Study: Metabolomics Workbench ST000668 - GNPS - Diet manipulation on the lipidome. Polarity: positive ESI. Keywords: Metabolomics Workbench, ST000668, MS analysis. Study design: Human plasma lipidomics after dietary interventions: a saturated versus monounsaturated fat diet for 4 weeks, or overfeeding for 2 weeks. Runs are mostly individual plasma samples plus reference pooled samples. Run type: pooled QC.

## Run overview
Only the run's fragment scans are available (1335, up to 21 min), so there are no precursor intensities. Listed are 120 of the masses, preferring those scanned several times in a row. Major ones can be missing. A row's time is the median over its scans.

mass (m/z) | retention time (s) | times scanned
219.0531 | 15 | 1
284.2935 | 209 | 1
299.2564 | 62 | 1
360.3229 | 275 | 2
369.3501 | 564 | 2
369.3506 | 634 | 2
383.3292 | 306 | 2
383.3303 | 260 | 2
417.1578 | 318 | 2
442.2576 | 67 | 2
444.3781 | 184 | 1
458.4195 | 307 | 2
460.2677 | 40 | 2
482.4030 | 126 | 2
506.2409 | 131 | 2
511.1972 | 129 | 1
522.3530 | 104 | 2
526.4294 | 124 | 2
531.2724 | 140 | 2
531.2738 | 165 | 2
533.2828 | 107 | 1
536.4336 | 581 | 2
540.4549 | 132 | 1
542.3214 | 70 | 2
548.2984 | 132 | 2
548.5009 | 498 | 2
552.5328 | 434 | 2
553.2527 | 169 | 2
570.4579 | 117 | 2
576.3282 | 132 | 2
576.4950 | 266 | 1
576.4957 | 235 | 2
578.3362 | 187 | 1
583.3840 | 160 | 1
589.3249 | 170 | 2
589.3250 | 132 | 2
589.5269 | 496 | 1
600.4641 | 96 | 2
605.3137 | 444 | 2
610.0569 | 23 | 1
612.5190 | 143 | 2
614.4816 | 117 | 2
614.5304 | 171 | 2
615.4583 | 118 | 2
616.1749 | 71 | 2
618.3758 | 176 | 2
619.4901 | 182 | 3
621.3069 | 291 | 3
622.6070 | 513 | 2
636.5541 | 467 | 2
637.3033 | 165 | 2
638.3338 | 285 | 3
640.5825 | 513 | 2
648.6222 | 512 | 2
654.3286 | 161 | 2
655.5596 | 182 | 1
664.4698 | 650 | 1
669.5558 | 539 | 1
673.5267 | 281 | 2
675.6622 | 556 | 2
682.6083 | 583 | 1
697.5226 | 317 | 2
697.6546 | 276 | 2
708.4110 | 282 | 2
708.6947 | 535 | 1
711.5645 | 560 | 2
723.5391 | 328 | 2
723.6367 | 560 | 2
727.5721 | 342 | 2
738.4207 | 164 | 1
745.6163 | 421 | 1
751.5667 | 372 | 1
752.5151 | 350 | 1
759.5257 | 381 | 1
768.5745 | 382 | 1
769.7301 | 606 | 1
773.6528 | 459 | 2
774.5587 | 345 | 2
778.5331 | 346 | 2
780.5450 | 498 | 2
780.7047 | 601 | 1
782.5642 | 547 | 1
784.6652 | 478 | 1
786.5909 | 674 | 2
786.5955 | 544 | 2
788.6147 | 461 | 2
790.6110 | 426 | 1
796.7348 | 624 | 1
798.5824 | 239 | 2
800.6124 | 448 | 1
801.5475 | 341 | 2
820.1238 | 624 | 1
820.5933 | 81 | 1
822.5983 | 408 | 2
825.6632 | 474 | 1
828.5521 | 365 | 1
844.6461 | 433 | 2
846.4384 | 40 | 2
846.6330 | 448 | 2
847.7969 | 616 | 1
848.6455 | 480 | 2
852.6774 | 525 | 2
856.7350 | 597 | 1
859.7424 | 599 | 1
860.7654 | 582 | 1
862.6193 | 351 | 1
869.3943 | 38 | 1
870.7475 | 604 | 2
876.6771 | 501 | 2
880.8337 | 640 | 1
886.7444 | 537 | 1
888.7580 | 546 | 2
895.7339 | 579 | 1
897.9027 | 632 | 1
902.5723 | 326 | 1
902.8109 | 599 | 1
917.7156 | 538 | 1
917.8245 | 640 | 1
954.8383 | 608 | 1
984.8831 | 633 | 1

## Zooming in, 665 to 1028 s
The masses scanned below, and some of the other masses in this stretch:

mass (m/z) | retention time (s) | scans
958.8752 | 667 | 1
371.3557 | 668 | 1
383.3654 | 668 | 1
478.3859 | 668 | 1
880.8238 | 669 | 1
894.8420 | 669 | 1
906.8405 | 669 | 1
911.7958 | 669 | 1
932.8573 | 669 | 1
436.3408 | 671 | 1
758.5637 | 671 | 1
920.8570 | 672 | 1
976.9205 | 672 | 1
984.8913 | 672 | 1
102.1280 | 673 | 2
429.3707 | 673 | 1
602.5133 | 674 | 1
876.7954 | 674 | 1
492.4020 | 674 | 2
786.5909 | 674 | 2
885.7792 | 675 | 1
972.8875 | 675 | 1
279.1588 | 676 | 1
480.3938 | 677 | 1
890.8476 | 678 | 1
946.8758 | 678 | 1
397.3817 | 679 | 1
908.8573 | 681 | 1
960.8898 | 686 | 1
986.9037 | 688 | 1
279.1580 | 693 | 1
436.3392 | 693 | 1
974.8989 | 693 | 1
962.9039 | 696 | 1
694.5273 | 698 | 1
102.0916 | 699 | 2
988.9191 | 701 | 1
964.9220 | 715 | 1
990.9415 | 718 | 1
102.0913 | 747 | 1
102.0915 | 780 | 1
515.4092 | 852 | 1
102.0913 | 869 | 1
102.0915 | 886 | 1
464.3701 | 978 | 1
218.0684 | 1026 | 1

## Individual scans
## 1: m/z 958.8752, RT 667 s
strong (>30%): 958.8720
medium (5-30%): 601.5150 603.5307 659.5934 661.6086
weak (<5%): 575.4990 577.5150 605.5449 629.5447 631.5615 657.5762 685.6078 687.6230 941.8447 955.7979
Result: [M+NH4]+ of TG 58:3, C61H112O6 (rule-based lipid annotation).
Annotated peaks:
958.8720 precursor
685.6078 C45H81O4+
661.6086 C43H81O4+
659.5934 C43H79O4+
657.5762 C43H77O4+
631.5615 C41H75O4+
603.5307 C39H71O4+
601.5150 C39H69O4+
575.4990 C37H67O4+

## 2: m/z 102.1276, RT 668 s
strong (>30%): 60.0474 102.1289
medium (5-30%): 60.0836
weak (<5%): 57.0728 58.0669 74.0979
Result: Tentative composition C6H16N+. Possibly formed in the source.

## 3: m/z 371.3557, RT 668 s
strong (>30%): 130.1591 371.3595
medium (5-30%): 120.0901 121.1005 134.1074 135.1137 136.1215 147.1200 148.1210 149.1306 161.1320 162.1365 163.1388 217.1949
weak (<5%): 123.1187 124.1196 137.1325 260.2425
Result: Fragments with one fitting formula: 161.1320 C12H17+, 130.1591 C8H20N+, 121.1005 C9H13+. Formula: undetermined. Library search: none.

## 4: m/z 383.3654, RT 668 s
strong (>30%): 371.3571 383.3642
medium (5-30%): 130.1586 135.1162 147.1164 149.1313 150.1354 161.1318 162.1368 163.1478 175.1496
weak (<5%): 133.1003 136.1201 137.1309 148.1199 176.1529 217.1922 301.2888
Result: Fragments with one fitting formula: 163.1478 C12H19+, 161.1318 C12H17+, 147.1164 C11H15+, 135.1162 C10H15+, 130.1586 C8H20N+. Formula: undetermined. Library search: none.

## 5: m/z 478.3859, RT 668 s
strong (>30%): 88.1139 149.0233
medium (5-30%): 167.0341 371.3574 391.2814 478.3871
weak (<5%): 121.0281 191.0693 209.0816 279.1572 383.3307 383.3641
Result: Tentative composition C29H52NO4+. Much of the strong signal is not assigned to this ion.

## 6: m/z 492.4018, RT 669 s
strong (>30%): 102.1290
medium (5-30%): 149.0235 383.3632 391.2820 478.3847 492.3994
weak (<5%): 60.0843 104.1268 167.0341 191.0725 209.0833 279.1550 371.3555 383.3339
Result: Tentative composition C30H54NO4+. This spectrum alone may not be enough to confirm it.

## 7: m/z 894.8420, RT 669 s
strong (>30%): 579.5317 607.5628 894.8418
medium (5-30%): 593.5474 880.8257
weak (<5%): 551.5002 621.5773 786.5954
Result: Ion formula C56H112NO6+; adduct and structure open. Confidence 1.00.
Annotated peaks:
894.8418 precursor
880.8257 C55H110NO6+ (loss of CH2)
607.5628 C39H75O4+
593.5474 C38H73O4+
579.5317 C37H71O4+

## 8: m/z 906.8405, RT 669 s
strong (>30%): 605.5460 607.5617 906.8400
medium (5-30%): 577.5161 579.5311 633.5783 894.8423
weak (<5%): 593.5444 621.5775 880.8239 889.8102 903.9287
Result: Ion formula C57H112NO6+; adduct and structure open. Confidence 1.00.
Annotated peaks:
906.8400 precursor
633.5783 C41H77O4+
607.5617 C39H75O4+
605.5460 C39H73O4+
579.5311 C37H71O4+
577.5161 C37H69O4+

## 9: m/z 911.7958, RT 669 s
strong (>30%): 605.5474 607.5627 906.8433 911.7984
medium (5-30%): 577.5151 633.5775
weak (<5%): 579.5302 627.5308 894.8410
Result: Tentative composition C57H108NaO6+.

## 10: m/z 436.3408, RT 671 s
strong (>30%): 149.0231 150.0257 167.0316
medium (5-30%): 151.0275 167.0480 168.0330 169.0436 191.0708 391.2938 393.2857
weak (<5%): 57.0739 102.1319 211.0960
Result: Tentative composition C26H46NO4+. This spectrum alone may not be enough to confirm it.

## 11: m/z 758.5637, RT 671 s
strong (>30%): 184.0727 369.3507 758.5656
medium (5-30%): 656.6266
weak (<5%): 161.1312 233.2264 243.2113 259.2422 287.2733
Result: Likely the lipid PC 34:2 (C42H80NO8P, [M+H]+). Confidence 0.83.
Annotated peaks:
758.5656 precursor
369.3507 C27H45+
184.0727 C5H15NO4P+

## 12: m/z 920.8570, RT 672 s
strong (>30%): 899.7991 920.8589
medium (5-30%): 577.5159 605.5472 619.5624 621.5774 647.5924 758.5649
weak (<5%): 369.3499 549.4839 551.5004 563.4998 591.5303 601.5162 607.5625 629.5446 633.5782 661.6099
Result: Tentative composition C58H114NO6+.

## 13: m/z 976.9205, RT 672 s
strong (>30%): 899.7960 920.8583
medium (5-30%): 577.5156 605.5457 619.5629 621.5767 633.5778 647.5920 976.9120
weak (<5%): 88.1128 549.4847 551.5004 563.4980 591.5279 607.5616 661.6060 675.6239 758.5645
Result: Ion formula C62H122NO6+; adduct and structure open. Confidence 0.98.
Annotated peaks:
920.8583 C58H114NO6+ (loss of C4H8)
647.5920 C42H79O4+
633.5778 C41H77O4+
621.5767 C40H77O4+
619.5629 C40H75O4+
605.5457 C39H73O4+
577.5156 C37H69O4+

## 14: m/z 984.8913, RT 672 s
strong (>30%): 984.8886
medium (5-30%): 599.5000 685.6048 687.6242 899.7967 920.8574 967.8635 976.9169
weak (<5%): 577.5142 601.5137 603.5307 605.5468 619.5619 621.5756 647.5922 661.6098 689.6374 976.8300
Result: Ion formula C63H118NO6+; adduct and structure open. Confidence 1.00.
Annotated peaks:
984.8886 precursor
967.8635 C63H115O6+ (loss of NH3)
920.8574 C58H114NO6+ (loss of C5H4)
899.7967 C57H105NO6+•
687.6242 C45H83O4+
661.6098 C43H81O4+
647.5922 C42H79O4+
619.5619 C40H75O4+
605.5468 C39H73O4+
599.5000 C39H67O4+
577.5142 C37H69O4+

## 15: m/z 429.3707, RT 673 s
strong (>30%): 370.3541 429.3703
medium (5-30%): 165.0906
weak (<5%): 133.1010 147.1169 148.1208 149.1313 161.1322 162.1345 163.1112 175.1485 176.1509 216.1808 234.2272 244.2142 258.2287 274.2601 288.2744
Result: Ion formula C29H49O2+; adduct and structure open. A better scan would help confirm this. Much of the strong signal is not assigned to this ion.

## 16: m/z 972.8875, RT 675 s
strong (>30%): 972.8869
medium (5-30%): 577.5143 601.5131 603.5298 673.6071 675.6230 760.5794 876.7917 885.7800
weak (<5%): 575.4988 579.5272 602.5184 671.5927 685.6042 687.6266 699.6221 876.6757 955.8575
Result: Ion formula C62H118NO6+; adduct and structure open. Confidence 1.00. Likely class: Glycerolipids.
Annotated peaks:
972.8869 precursor
876.7917 C59H104O4+•
675.6230 C44H83O4+
671.5927 C44H79O4+
603.5298 C39H71O4+
577.5143 C37H69O4+
575.4988 C37H67O4+

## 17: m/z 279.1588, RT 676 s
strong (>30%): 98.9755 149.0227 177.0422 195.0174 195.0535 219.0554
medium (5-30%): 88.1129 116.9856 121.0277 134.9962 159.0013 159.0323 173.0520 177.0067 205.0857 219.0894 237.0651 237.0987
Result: C16H23O4+; most likely C16H22O4 as [M+H]+. No structure assigned. Much of the strong signal is not assigned to this ion.

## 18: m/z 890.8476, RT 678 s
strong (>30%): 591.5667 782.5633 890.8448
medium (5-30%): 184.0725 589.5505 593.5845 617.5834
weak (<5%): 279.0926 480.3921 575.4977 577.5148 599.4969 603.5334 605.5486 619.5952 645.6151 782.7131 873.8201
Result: Ion formula C57H112NO5+; adduct and structure open.

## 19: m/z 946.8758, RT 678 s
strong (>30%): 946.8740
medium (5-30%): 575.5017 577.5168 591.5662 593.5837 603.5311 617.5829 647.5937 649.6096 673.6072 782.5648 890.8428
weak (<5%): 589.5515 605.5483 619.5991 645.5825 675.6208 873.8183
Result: Lipid: TG 57:2 (C60H112O6, [M+NH4]+).
Annotated peaks:
946.8740 precursor
873.8183 C56H107NO5+•
649.6096 C42H81O4+
647.5937 C42H79O4+
645.5825 C42H77O4+
619.5991 C41H79O3+
617.5829 C41H77O3+
605.5483 C39H73O4+
603.5311 C39H71O4+
593.5837 C39H77O3+
591.5662 C39H75O3+
589.5515 C39H73O3+
577.5168 C37H69O4+
575.5017 C37H67O4+

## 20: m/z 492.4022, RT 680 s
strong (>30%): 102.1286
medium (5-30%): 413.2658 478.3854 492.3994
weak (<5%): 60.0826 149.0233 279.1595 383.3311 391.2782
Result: Tentative composition C30H54NO4+. Confidence 0.50.
Annotated peaks:
492.3994 precursor
478.3854 C29H52NO4+ (loss of CH2)
102.1286 C6H16N+

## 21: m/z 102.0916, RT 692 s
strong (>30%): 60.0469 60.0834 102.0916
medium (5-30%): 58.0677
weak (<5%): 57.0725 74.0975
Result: Tentative composition C5H12NO+.

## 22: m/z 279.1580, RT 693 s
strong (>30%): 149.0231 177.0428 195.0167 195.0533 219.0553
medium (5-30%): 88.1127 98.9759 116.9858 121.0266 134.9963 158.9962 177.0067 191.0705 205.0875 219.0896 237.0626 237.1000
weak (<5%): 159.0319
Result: C16H23O4+; most likely C16H22O4 as [M+H]+. No structure assigned. Much of the strong signal is not assigned to this ion.

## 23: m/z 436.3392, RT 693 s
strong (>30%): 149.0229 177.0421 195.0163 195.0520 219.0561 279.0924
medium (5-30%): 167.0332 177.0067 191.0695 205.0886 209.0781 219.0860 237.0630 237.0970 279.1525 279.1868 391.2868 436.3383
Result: Ion formula C26H46NO4+; adduct and structure open. A better scan would help confirm this.

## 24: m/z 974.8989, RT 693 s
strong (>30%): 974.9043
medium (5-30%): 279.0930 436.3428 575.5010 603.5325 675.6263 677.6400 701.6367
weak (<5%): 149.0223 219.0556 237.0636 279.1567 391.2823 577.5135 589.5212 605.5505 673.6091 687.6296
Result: Ion formula C62H120NO6+; adduct and structure open. Confidence 1.00.
Annotated peaks:
974.9043 precursor
687.6296 C45H83O4+
677.6400 C44H85O4+
675.6263 C44H83O4+
673.6091 C44H81O4+
605.5505 C39H73O4+
603.5325 C39H71O4+
589.5212 C38H69O4+
575.5010 C37H67O4+
436.3428 C26H46NO4+
391.2823 C24H39O4+
149.0223 C8H5O3+

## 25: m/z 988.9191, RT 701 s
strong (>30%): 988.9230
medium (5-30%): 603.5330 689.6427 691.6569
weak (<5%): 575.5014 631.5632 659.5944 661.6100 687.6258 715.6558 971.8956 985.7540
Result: Lipid: TG 60:2 (C63H118O6, [M+NH4]+).
Annotated peaks:
988.9230 precursor
715.6558 C47H87O4+
691.6569 C45H87O4+
689.6427 C45H85O4+
687.6258 C45H83O4+
631.5632 C41H75O4+
603.5330 C39H71O4+
575.5014 C37H67O4+

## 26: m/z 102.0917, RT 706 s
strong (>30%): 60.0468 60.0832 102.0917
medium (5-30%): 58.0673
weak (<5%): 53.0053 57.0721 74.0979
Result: Tentative composition C5H12NO+.

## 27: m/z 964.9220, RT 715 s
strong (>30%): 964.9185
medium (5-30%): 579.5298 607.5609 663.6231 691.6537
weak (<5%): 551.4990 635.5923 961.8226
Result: Level 3: TG 58:0 | C61H118O6 | [M+NH4]+.
Annotated peaks:
964.9185 precursor
663.6231 C43H83O4+
635.5923 C41H79O4+
607.5609 C39H75O4+
551.4990 C35H67O4+

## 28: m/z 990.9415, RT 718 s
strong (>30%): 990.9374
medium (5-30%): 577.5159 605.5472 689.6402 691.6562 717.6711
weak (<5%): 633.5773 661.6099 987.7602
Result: Level 3: TG 60:1 | C63H120O6 | [M+NH4]+.
Annotated peaks:
990.9374 precursor
717.6711 C47H89O4+
691.6562 C45H87O4+
689.6402 C45H85O4+
661.6099 C43H81O4+
633.5773 C41H77O4+
605.5472 C39H73O4+
577.5159 C37H69O4+

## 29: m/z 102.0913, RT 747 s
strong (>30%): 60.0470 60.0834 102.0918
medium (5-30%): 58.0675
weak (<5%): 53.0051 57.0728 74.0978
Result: Tentative composition C5H12NO+.

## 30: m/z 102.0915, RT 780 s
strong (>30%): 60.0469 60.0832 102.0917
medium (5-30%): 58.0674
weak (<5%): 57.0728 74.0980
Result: Tentative composition C5H12NO+.

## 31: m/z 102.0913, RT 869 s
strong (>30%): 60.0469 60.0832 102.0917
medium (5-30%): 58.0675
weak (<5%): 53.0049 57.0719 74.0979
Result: Tentative composition C5H12NO+.

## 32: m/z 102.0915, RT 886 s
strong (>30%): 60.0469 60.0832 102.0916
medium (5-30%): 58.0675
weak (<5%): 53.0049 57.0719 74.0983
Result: Tentative composition C5H12NO+.

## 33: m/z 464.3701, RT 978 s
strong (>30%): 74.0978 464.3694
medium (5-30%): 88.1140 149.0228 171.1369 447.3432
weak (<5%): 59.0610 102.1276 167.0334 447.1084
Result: Tentative composition C28H50NO4+.

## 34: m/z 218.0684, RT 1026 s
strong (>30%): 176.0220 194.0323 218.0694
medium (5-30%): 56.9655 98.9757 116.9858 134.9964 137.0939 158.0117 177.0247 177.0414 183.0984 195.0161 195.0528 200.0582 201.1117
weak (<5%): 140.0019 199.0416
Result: Probably not a sample metabolite as such: calcium adduct ion, CaC7H16NO4+. Confidence 0.69.

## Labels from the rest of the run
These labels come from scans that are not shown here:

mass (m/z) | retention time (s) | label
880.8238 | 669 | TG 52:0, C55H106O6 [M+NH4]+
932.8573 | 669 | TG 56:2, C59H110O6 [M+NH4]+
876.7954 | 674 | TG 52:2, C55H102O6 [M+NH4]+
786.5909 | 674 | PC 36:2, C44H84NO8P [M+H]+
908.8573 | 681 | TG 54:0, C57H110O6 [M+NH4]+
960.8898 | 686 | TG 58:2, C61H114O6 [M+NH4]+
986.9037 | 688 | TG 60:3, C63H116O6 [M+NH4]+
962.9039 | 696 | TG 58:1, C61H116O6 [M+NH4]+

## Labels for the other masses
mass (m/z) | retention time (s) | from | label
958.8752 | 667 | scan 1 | TG 58:3, C61H112O6 [M+NH4]+
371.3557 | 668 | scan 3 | no label
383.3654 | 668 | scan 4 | no label
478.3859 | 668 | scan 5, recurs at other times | tentatively C29H52NO4+ (the spectrum may be mixed) (perhaps background, or a peak's tail)
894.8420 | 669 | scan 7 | C56H112NO6+
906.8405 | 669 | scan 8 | C57H112NO6+
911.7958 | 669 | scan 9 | tentatively C57H108NaO6+
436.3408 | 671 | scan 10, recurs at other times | tentatively C26H46NO4+ (perhaps background, or a peak's tail)
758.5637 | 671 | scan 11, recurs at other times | likely PC 34:2, C42H80NO8P [M+H]+ (perhaps background, or a peak's tail)
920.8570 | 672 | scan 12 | tentatively C58H114NO6+
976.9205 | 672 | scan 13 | C62H122NO6+
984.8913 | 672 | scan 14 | C63H118NO6+
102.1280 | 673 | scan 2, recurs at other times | tentatively C6H16N+ (perhaps background, or a peak's tail)
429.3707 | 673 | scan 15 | probably C29H49O2+ (the spectrum may be mixed)
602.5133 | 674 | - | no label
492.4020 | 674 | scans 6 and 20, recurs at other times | tentatively C30H54NO4+ (perhaps background, or a peak's tail)
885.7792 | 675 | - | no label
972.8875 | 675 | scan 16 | C62H118NO6+
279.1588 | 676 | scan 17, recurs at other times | probably C16H22O4 [M+H]+ (the spectrum may be mixed) (perhaps background, or a peak's tail)
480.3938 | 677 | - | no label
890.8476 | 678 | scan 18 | probably C57H112NO5+
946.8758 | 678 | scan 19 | TG 57:2, C60H112O6 [M+NH4]+
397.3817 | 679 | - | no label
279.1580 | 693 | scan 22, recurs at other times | probably C16H22O4 [M+H]+ (the spectrum may be mixed) (perhaps background, or a peak's tail)
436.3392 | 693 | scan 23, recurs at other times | probably C26H46NO4+ (perhaps background, or a peak's tail)
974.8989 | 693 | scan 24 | C62H120NO6+
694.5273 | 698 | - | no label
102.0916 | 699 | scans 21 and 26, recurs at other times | tentatively C5H12NO+ (perhaps background, or a peak's tail)
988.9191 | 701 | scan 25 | TG 60:2, C63H118O6 [M+NH4]+
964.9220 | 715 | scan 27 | TG 58:0, C61H118O6 [M+NH4]+
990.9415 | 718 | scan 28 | TG 60:1, C63H120O6 [M+NH4]+
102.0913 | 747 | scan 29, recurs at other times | tentatively C5H12NO+ (perhaps background, or a peak's tail)
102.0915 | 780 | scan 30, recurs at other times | tentatively C5H12NO+ (perhaps background, or a peak's tail)
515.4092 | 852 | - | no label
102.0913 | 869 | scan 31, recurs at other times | tentatively C5H12NO+ (perhaps background, or a peak's tail)
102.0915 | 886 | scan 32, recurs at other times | tentatively C5H12NO+ (perhaps background, or a peak's tail)
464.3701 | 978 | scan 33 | tentatively C28H50NO4+
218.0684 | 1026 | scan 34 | probably a calcium adduct ion